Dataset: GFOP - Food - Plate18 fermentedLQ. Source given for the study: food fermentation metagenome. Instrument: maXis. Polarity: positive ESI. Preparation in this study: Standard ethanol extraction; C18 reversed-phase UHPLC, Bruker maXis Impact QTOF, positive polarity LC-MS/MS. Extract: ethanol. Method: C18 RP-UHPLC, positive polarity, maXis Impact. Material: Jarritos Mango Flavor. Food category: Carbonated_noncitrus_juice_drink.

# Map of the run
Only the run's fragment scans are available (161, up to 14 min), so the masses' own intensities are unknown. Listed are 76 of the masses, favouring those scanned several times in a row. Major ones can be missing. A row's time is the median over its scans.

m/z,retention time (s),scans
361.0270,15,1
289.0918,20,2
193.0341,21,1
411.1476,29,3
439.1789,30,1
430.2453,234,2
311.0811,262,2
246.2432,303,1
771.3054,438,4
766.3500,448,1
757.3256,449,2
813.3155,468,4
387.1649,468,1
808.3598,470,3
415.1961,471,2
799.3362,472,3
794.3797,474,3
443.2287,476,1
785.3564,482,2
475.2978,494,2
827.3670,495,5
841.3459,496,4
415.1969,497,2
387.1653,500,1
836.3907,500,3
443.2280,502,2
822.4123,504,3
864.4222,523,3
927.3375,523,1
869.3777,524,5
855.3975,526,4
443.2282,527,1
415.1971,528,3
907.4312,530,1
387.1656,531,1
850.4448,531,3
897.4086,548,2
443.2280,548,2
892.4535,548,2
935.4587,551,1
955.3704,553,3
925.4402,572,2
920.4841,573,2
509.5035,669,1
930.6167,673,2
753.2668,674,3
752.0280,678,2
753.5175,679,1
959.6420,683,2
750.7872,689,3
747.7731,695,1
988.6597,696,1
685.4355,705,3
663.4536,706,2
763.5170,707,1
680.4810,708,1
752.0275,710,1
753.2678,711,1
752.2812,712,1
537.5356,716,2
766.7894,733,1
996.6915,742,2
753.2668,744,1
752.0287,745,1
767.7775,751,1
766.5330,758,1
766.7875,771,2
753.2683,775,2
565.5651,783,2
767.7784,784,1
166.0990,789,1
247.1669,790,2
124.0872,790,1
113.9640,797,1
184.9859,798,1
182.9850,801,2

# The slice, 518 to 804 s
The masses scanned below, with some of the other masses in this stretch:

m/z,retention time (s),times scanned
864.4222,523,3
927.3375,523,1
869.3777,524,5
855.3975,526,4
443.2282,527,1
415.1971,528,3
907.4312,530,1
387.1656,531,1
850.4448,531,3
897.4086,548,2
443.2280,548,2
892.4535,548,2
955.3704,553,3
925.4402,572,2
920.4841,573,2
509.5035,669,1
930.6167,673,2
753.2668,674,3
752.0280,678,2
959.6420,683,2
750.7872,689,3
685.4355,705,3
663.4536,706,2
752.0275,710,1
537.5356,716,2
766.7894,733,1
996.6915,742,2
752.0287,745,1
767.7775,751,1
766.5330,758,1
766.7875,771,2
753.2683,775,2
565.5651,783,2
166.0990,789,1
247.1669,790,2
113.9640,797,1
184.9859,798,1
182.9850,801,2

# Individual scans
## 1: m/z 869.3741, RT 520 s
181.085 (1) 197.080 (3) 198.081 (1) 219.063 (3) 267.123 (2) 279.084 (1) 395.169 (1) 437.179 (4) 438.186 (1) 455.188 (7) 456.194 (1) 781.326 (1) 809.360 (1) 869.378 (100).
Fragment formulas: 279.084 C12H16NaO6+, 267.123 C14H19O5+, 219.063 C10H12NaO4+, 197.080 C10H13O4+, 181.085 C8H14NaO3+. C40H62NaO19+; most likely C40H62O19 as [M+Na]+. No structure assigned.
Structure candidates for C40H62O19 [M+Na]+, most likely first: Sucrose acetate isobutyrate, CC(=O)OCC1OC(OC2(COC(C)=O)OC(COC(=O)C(C)C)C(OC(=O)C(C)C)C2OC(=O)C(C)C)C(OC(=O)C(C)C)C(OC(=O)C(C)C)C1OC(=O)C(C)C: 24%; CC(=O)OCC1OC(OC2(COC(=O)C(C)C)OC(COC(C)=O)C(OC(=O)C(C)C)C2OC(=O)C(C)C)C(OC(=O)C(C)C)C(OC(=O)C(C)C)C1OC(=O)C(C)C: 20%; CC(=O)OCC1(OC2OC(COC(=O)C(C)C)C(OC(=O)C(C)C)C(OC(=O)C(C)C)C2OC(C)=O)OC(COC(=O)C(C)C)C(OC(=O)C(C)C)C1OC(=O)C(C)C: 8%; CCCC(=O)OCC1(OC2OC(COC(C)=O)C(OC(=O)CCC)C(OC(=O)CCC)C2OC(=O)CCC)OC(COC(C)=O)C(OC(=O)CCC)C1OC(=O)CCC: 3%; not listed: 45%

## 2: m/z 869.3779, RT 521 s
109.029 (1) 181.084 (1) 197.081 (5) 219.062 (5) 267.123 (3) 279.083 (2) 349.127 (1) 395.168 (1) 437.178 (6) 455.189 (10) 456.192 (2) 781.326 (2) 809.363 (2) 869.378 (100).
Fragment formulas: 267.123 C14H19O5+, 219.062 C10H12NaO4+, 197.081 C10H13O4+. C40H62NaO19+; most likely C40H62O19 as [M+Na]+. No structure assigned.
Structure candidates for C40H62O19 [M+Na]+, most likely first: Sucrose acetate isobutyrate, CC(=O)OCC1OC(OC2(COC(C)=O)OC(COC(=O)C(C)C)C(OC(=O)C(C)C)C2OC(=O)C(C)C)C(OC(=O)C(C)C)C(OC(=O)C(C)C)C1OC(=O)C(C)C: 24%; CC(=O)OCC1OC(OC2(COC(=O)C(C)C)OC(COC(C)=O)C(OC(=O)C(C)C)C2OC(=O)C(C)C)C(OC(=O)C(C)C)C(OC(=O)C(C)C)C1OC(=O)C(C)C: 20%; CC(=O)OCC1(OC2OC(COC(=O)C(C)C)C(OC(=O)C(C)C)C(OC(=O)C(C)C)C2OC(C)=O)OC(COC(=O)C(C)C)C(OC(=O)C(C)C)C1OC(=O)C(C)C: 8%; CCCC(=O)OCC1(OC2OC(COC(C)=O)C(OC(=O)CCC)C(OC(=O)CCC)C2OC(=O)CCC)OC(COC(C)=O)C(OC(=O)CCC)C1OC(=O)CCC: 3%; not listed: 45%

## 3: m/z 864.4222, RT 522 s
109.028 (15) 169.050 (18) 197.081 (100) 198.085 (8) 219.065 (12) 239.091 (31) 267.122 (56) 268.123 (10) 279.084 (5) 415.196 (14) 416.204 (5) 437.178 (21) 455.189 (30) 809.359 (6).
Appears at about the same time as scan 1, and together they fit one molecule, C40H62O19, as [M+Na]+ there and [M+NH4]+ here. The ion is then C40H66NO19+.

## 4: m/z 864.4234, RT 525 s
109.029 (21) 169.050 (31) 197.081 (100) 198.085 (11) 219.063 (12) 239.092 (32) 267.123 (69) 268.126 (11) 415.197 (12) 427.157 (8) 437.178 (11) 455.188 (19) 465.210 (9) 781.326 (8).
Elutes with scan 1, and together they fit one molecule, C40H62O19, as [M+Na]+ there and [M+NH4]+ here. That would make the ion C40H66NO19+.
Structure candidates for C40H62O19 [M+NH4]+, most likely first: Sucrose acetate isobutyrate, CC(=O)OCC1OC(OC2(COC(C)=O)OC(COC(=O)C(C)C)C(OC(=O)C(C)C)C2OC(=O)C(C)C)C(OC(=O)C(C)C)C(OC(=O)C(C)C)C1OC(=O)C(C)C: 19%; CC(=O)OCC1OC(OC2(COC(=O)C(C)C)OC(COC(C)=O)C(OC(=O)C(C)C)C2OC(=O)C(C)C)C(OC(=O)C(C)C)C(OC(=O)C(C)C)C1OC(=O)C(C)C: 11%; CC(=O)OCC1(OC2OC(COC(=O)C(C)C)C(OC(=O)C(C)C)C(OC(=O)C(C)C)C2OC(=O)C(C)C)OC(COC(=O)C(C)C)C(OC(=O)C(C)C)C1OC(C)=O: 6%; CC(=O)OCC1(OC2OC(COC(=O)C(C)C)C(OC(=O)C(C)C)C(OC(=O)C(C)C)C2OC(C)=O)OC(COC(=O)C(C)C)C(OC(=O)C(C)C)C1OC(=O)C(C)C: 6%; not listed: 58%

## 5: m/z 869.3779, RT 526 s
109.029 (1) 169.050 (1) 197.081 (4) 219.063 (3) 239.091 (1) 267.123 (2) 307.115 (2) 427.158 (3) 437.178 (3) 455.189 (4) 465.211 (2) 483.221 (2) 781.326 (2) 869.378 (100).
Peaks explained: 307.115 C14H20NaO6+, 267.123 C14H19O5+, 219.063 C10H12NaO4+, 197.081 C10H13O4+, 169.050 C8H9O4+, 109.029 C6H5O2+. C40H62NaO19+; most likely C40H62O19 as [M+Na]+. No structure assigned.
Structure candidates for C40H62O19 [M+Na]+, most likely first: Sucrose acetate isobutyrate, CC(=O)OCC1OC(OC2(COC(C)=O)OC(COC(=O)C(C)C)C(OC(=O)C(C)C)C2OC(=O)C(C)C)C(OC(=O)C(C)C)C(OC(=O)C(C)C)C1OC(=O)C(C)C: 24%; CC(=O)OCC1OC(OC2(COC(=O)C(C)C)OC(COC(C)=O)C(OC(=O)C(C)C)C2OC(=O)C(C)C)C(OC(=O)C(C)C)C(OC(=O)C(C)C)C1OC(=O)C(C)C: 20%; CC(=O)OCC1(OC2OC(COC(=O)C(C)C)C(OC(=O)C(C)C)C(OC(=O)C(C)C)C2OC(C)=O)OC(COC(=O)C(C)C)C(OC(=O)C(C)C)C1OC(=O)C(C)C: 8%; CCCC(=O)OCC1(OC2OC(COC(C)=O)C(OC(=O)CCC)C(OC(=O)CCC)C2OC(=O)CCC)OC(COC(C)=O)C(OC(=O)CCC)C1OC(=O)CCC: 3%; not listed: 45%

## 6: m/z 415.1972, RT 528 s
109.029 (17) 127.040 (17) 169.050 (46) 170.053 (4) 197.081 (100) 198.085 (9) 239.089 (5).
Assigned product ions: 197.081 C10H13O4+, 169.050 C8H9O4+, 127.040 C6H7O3+, 109.029 C6H5O2+. Best ion formula, uncertain: C20H31O9+.

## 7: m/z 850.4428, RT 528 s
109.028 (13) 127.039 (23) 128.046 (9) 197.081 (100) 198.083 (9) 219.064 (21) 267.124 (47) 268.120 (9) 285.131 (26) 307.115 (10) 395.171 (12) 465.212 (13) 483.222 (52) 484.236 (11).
Peaks explained: 483.222 C24H35O10+, 197.081 C10H13O4+. Best ion formula, uncertain: C40H68NO18+.
Structure candidates for C40H64O18 [M+NH4]+, most likely first: CC(C)C(=O)OCC1OC(COC(=O)C(C)C)(OC2OC(CO)C(OC(=O)C(C)C)C(OC(=O)C(C)C)C2OC(=O)C(C)C)C(OC(=O)C(C)C)C1OC(=O)C(C)C: 21%; CC(C)C(=O)OCC1OC(OC2(COC(=O)C(C)C)OC(COC(=O)C(C)C)C(OC(=O)C(C)C)C2OC(=O)C(C)C)C(OC(=O)C(C)C)C(O)C1OC(=O)C(C)C: 6%; CC(C)C(=O)OCC1OC(OCC2OC(O)C(OC(=O)C(C)C)C(OC(=O)C(C)C)C2OC(=O)C(C)C)C(OC(=O)C(C)C)C(OC(=O)C(C)C)C1OC(=O)C(C)C: 5%; CC(C)C(=O)OCC1OC(OC2(COC(=O)C(C)C)OC(CO)C(OC(=O)C(C)C)C2OC(=O)C(C)C)C(OC(=O)C(C)C)C(OC(=O)C(C)C)C1OC(=O)C(C)C (in silico): 4%; not listed: 64%

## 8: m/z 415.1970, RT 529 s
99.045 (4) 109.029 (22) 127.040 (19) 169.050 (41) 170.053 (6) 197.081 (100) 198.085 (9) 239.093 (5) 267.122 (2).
Fragments: 197.081 C10H13O4+, 169.050 C8H9O4+. Best ion formula, uncertain: C20H31O9+.

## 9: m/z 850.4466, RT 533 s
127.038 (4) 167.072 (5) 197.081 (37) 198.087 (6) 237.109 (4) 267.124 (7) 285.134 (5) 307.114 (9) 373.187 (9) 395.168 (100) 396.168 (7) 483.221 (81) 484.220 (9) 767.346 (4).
Peaks explained: 483.221 C24H35O10+, 395.168 C20H27O8+, 197.081 C10H13O4+. Best ion formula, uncertain: C40H68NO18+.
Structure candidates for C40H64O18 [M+NH4]+, most likely first: CC(C)C(=O)OCC1OC(COC(=O)C(C)C)(OC2OC(CO)C(OC(=O)C(C)C)C(OC(=O)C(C)C)C2OC(=O)C(C)C)C(OC(=O)C(C)C)C1OC(=O)C(C)C: 21%; CC(C)C(=O)OCC1OC(OC2(COC(=O)C(C)C)OC(COC(=O)C(C)C)C(OC(=O)C(C)C)C2OC(=O)C(C)C)C(OC(=O)C(C)C)C(O)C1OC(=O)C(C)C: 6%; CC(C)C(=O)OCC1OC(OCC2OC(O)C(OC(=O)C(C)C)C(OC(=O)C(C)C)C2OC(=O)C(C)C)C(OC(=O)C(C)C)C(OC(=O)C(C)C)C1OC(=O)C(C)C: 5%; CC(C)C(=O)OCC1OC(OC2(COC(=O)C(C)C)OC(CO)C(OC(=O)C(C)C)C2OC(=O)C(C)C)C(OC(=O)C(C)C)C(OC(=O)C(C)C)C1OC(=O)C(C)C (in silico): 4%; not listed: 64%

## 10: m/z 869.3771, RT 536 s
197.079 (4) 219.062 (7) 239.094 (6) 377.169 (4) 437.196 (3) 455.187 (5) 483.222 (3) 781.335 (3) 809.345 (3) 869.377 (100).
Peaks explained: 219.062 C10H12NaO4+, 197.079 C8H14NaO4+. Tentatively Sucrose acetate isobutyrate, CC(=O)OCC1OC(OC2(COC(C)=O)OC(COC(=O)C(C)C)C(OC(=O)C(C)C)C2OC(=O)C(C)C)C(OC(=O)C(C)C)C(OC(=O)C(C)C)C1OC(=O)C(C)C or a related isomer (C40H62O19, [M+Na]+).

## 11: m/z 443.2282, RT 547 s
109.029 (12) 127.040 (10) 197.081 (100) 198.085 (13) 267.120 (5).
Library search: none. No formula scored well. Fragments with one fitting formula: 127.040 C6H7O3+, 109.029 C6H5O2+.

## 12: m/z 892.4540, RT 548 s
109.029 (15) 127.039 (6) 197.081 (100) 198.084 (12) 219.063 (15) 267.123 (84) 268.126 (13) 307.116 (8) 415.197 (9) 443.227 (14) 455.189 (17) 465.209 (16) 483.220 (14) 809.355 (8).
Peaks explained: 483.220 C24H35O10+, 443.227 C22H35O9+, 415.197 C20H31O9+, 267.123 C14H19O5+, 197.081 C10H13O4+, 109.029 C6H5O2+. C42H70NO19+; most likely C42H66O19 as [M+NH4]+. No structure assigned. Class: Organooxygen compounds.
Structure candidates for C42H66O19 [M+NH4]+, most likely first: CC(=O)OC1C(OC(=O)C(C)C)C(COC(=O)C(C)C)OC1(COC(=O)C(C)C)OC1OC(COC(=O)C(C)C)C(OC(=O)C(C)C)C(OC(=O)C(C)C)C1OC(=O)C(C)C: 18%; CC(=O)OCC1OC(OC2OC(COC(=O)C(C)C)C(OC(=O)C(C)C)C(OC(=O)C(C)C)C2OC(=O)C(C)C)C(OC(=O)C(C)C)C(OC(=O)C(C)C)C1OC(=O)C(C)C: 7%; CC(=O)OC1C(COC(=O)C(C)C)OC(OC2OC(COC(=O)C(C)C)C(OC(=O)C(C)C)C(OC(=O)C(C)C)C2OC(=O)C(C)C)C(OC(=O)C(C)C)C1OC(=O)C(C)C: 3%; not listed: 72%

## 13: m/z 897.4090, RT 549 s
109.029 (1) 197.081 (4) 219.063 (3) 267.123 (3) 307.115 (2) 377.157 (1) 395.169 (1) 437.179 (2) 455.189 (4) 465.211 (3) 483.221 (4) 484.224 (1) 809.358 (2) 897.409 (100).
Comes out with scan 12, and together they fit one molecule, C42H66O19, as [M+NH4]+ there and [M+Na]+ here. The ion is then C42H66NaO19+.
Structure candidates for C42H66O19 [M+Na]+, most likely first: CC(=O)OC1C(OC(=O)C(C)C)C(COC(=O)C(C)C)OC1(COC(=O)C(C)C)OC1OC(COC(=O)C(C)C)C(OC(=O)C(C)C)C(OC(=O)C(C)C)C1OC(=O)C(C)C: 10%; CC(=O)OCC1OC(OC2OC(COC(=O)C(C)C)C(OC(=O)C(C)C)C(OC(=O)C(C)C)C2OC(=O)C(C)C)C(OC(=O)C(C)C)C(OC(=O)C(C)C)C1OC(=O)C(C)C: 9%; CC(=O)OC1C(COC(=O)C(C)C)OC(OC2OC(COC(=O)C(C)C)C(OC(=O)C(C)C)C(OC(=O)C(C)C)C2OC(=O)C(C)C)C(OC(=O)C(C)C)C1OC(=O)C(C)C: 8%; not listed: 73%

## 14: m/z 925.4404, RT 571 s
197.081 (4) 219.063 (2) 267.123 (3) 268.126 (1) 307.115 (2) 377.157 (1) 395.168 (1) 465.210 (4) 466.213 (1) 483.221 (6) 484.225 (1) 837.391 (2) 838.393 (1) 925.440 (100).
Fragments: 307.115 C14H20NaO6+, 267.123 C14H19O5+, 219.063 C10H12NaO4+, 197.081 C10H13O4+. C44H70NaO19+; most likely C44H70O19 as [M+Na]+. No structure assigned. Class: Organooxygen compounds.
Structure candidates for C44H70O19 [M+Na]+, most likely first: CC(C)C(=O)OCC1OC(OC2(COC(=O)C(C)C)OC(COC(=O)C(C)C)C(OC(=O)C(C)C)C2OC(=O)C(C)C)C(OC(=O)C(C)C)C(OC(=O)C(C)C)C1OC(=O)C(C)C: 24%; CCCC(=O)OCC1OC(OC2C(COC(=O)CCC)OC(COC(=O)CCC)(OC(=O)CCC)C2OC(=O)CCC)C(OC(=O)CCC)C(OC(=O)CCC)C1OC(=O)CCC: 11%; CC(C)C(=O)OCC1OC(OC2C(COC(=O)C(C)C)OC(OC(=O)C(C)C)C(OC(=O)C(C)C)C2OC(=O)C(C)C)C(OC(=O)C(C)C)C(OC(=O)C(C)C)C1OC(=O)C(C)C: 8%; CC(C)C(=O)OCC1OC(OC2OC(COC(=O)C(C)C)C(OC(=O)C(C)C)C(OC(=O)C(C)C)C2OC(=O)C(C)C)C(OC(=O)C(C)C)C(OC(=O)C(C)C)C1OC(=O)C(C)C: 7%; CCCC(=O)OCC1OC(OC2(COC(=O)CCC)OC(COC(=O)CCC)C(OC(=O)CCC)C2OC(=O)CCC)C(OC(=O)CCC)C(OC(=O)CCC)C1OC(=O)CCC: 7%; not listed: 43%

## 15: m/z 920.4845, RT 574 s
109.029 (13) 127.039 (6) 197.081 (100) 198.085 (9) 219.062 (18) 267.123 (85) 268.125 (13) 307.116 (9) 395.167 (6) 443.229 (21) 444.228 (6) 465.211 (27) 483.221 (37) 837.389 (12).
Comes out with scan 14, and the two masses fit one molecule, C44H70O19, as [M+Na]+ there and [M+NH4]+ here. That would make the ion C44H74NO19+.
Structure candidates for C44H70O19 [M+NH4]+, most likely first: CC(C)C(=O)OCC1OC(OC2(COC(=O)C(C)C)OC(COC(=O)C(C)C)C(OC(=O)C(C)C)C2OC(=O)C(C)C)C(OC(=O)C(C)C)C(OC(=O)C(C)C)C1OC(=O)C(C)C: 15%; CC(C)C(=O)OCC1OC(OC2C(COC(=O)C(C)C)OC(OC(=O)C(C)C)C(OC(=O)C(C)C)C2OC(=O)C(C)C)C(OC(=O)C(C)C)C(OC(=O)C(C)C)C1OC(=O)C(C)C: 8%; CCCC(=O)OCC1OC(OC2C(COC(=O)CCC)OC(COC(=O)CCC)(OC(=O)CCC)C2OC(=O)CCC)C(OC(=O)CCC)C(OC(=O)CCC)C1OC(=O)CCC: 8%; CC(C)C(=O)OCC1OC(OC2OC(COC(=O)C(C)C)C(OC(=O)C(C)C)C(OC(=O)C(C)C)C2OC(=O)C(C)C)C(OC(=O)C(C)C)C(OC(=O)C(C)C)C1OC(=O)C(C)C: 7%; CCCC(=O)OCC1OC(OC2(COC(=O)CCC)OC(COC(=O)CCC)C(OC(=O)CCC)C2OC(=O)CCC)C(OC(=O)CCC)C(OC(=O)CCC)C1OC(=O)CCC: 6%; not listed: 56%

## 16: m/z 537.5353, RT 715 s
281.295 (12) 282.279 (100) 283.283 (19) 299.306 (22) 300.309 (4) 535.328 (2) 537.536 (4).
Assigned ions: 299.306 C18H39N2O+, 282.279 C18H36NO+, 281.295 C18H37N2+. Tentatively N-[2-(hexadecanoylamino)ethyl]hexadecanamide, CCCCCCCCCCCCCCCC(=O)NCCNC(=O)CCCCCCCCCCCCCCC or a related isomer (C34H68N2O2, [M+H]+). Class: Fatty Acyls.

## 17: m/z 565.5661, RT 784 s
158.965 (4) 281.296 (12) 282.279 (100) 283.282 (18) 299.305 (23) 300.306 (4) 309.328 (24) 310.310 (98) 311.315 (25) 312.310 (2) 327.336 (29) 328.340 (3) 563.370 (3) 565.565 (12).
Assigned product ions: 327.336 C20H43N2O+, 310.310 C20H40NO+, 309.328 C20H41N2+, 299.305 C18H39N2O+, 282.279 C18H36NO+, 281.296 C18H37N2+. Likely N-[2-(hexadecanoylamino)ethyl]octadecanamide, CCCCCCCCCCCCCCCCCC(=O)NCCNC(=O)CCCCCCCCCCCCCCC or a close isomer (C36H72N2O2, [M+H]+). Class: Fatty Acyls.

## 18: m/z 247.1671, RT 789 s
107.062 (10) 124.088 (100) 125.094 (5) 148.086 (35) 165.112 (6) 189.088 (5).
Fragment formulas: 189.088 C8H9N6+, 148.086 C8H10N3+, 124.088 C6H10N3+. Best ion formula, uncertain: C12H19N6+.

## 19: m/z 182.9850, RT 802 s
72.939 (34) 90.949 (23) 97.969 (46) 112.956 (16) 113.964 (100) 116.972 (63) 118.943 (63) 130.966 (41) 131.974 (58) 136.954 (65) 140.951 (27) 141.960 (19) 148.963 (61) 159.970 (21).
Reads as inorganic or metal-containing ion.

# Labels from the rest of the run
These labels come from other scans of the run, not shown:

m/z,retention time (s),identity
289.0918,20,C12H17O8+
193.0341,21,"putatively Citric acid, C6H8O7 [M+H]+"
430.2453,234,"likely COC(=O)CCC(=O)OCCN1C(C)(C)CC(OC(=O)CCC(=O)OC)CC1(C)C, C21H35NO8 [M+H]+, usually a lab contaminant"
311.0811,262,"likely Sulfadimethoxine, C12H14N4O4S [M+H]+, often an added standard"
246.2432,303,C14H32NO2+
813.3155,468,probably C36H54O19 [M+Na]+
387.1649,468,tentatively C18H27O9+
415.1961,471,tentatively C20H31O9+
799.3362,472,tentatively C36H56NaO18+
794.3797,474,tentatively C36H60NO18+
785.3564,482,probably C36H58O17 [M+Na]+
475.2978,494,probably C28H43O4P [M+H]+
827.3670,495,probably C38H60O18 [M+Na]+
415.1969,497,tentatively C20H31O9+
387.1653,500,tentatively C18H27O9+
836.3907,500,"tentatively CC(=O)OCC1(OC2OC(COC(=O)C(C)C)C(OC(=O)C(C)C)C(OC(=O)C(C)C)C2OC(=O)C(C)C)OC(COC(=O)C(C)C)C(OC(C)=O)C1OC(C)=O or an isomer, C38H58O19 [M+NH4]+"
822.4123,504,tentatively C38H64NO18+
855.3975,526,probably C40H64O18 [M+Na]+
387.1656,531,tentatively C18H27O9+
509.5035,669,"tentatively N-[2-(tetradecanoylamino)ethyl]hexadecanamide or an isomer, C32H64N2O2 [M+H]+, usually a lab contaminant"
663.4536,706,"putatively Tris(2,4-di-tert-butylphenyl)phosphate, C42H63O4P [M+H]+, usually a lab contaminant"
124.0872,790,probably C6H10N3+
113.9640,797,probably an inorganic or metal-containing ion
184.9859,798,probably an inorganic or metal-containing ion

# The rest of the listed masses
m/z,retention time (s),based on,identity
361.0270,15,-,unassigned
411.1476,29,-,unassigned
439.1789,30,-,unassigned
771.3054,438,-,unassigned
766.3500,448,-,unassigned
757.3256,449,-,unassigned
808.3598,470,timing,probably [M+NH4]+ of the molecule that gives 813.3155 (C36H54O19)
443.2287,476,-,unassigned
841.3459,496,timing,probably [M+Na]+ of the molecule that gives 836.3907 (C38H58O19)
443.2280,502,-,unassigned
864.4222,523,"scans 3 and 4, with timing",probably [M+NH4]+ of the molecule that gives 869.3777 (tentatively Sucrose acetate isobutyrate or an isomer)
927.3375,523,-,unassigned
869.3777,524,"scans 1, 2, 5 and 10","tentatively Sucrose acetate isobutyrate or an isomer, C40H62O19 [M+Na]+"
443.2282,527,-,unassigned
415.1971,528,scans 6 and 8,tentatively C20H31O9+
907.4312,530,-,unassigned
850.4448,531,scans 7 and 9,tentatively C40H68NO18+
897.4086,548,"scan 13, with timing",probably [M+Na]+ of the molecule that gives 892.4535 (C42H66O19)
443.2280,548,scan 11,unassigned
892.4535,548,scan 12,probably C42H66O19 [M+NH4]+
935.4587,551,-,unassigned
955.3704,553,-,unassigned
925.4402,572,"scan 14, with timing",probably [M+Na]+ of the molecule that gives 920.4841 (C44H70O19)
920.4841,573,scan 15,probably C44H70O19 [M+NH4]+
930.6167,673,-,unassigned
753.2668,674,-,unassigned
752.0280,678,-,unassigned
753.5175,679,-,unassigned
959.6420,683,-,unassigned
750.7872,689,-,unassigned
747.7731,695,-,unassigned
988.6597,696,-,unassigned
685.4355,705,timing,"probably [M+Na]+ of the molecule that gives 663.4536 (putatively Tris(2,4-di-tert-butylphenyl)phosphate), usually a lab contaminant"
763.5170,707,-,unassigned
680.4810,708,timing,"probably [M+NH4]+ of the molecule that gives 663.4536 (putatively Tris(2,4-di-tert-butylphenyl)phosphate), usually a lab contaminant"
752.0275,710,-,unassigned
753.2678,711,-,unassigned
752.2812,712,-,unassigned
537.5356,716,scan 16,"tentatively N-[2-(hexadecanoylamino)ethyl]hexadecanamide or an isomer, C34H68N2O2 [M+H]+, usually a lab contaminant"
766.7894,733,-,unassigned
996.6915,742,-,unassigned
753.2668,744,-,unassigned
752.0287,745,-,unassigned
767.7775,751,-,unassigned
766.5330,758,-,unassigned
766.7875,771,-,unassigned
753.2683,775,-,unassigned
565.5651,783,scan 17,"likely N-[2-(hexadecanoylamino)ethyl]octadecanamide or an isomer, C36H72N2O2 [M+H]+, usually a lab contaminant"
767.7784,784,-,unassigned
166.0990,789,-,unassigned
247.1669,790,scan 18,tentatively C12H19N6+
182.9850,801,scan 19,probably an inorganic or metal-containing ion

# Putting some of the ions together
- At 468 s, 2 masses probably come from one molecule, C36H54O19: 813.3155 [M+Na]+ and 808.3598 [M+NH4]+.
- At 500 s, 2 masses probably come from one molecule, tentatively CC(=O)OCC1(OC2OC(COC(=O)C(C)C)C(OC(=O)C(C)C)C(OC(=O)C(C)C)C2OC(=O)C(C)C)OC(COC(=O)C(C)C)C(OC(C)=O)C1OC(C)=O or an isomer (C38H58O19): 836.3907 [M+NH4]+ and 841.3459 [M+Na]+.
- At 524 s, 2 masses probably come from one molecule, tentatively Sucrose acetate isobutyrate or an isomer (C40H62O19): 869.3777 [M+Na]+ and 864.4222 [M+NH4]+.
- At 548 s, 2 masses probably come from one molecule, C42H66O19: 892.4535 [M+NH4]+ and 897.4086 [M+Na]+.
- At 573 s, 2 masses probably come from one molecule, C44H70O19: 920.4841 [M+NH4]+ and 925.4402 [M+Na]+.
- At 706 s, 3 masses probably come from one molecule, putatively Tris(2,4-di-tert-butylphenyl)phosphate (C42H63O4P), usually a lab contaminant: 663.4536 [M+H]+, 685.4355 [M+Na]+ and 680.4810 [M+NH4]+.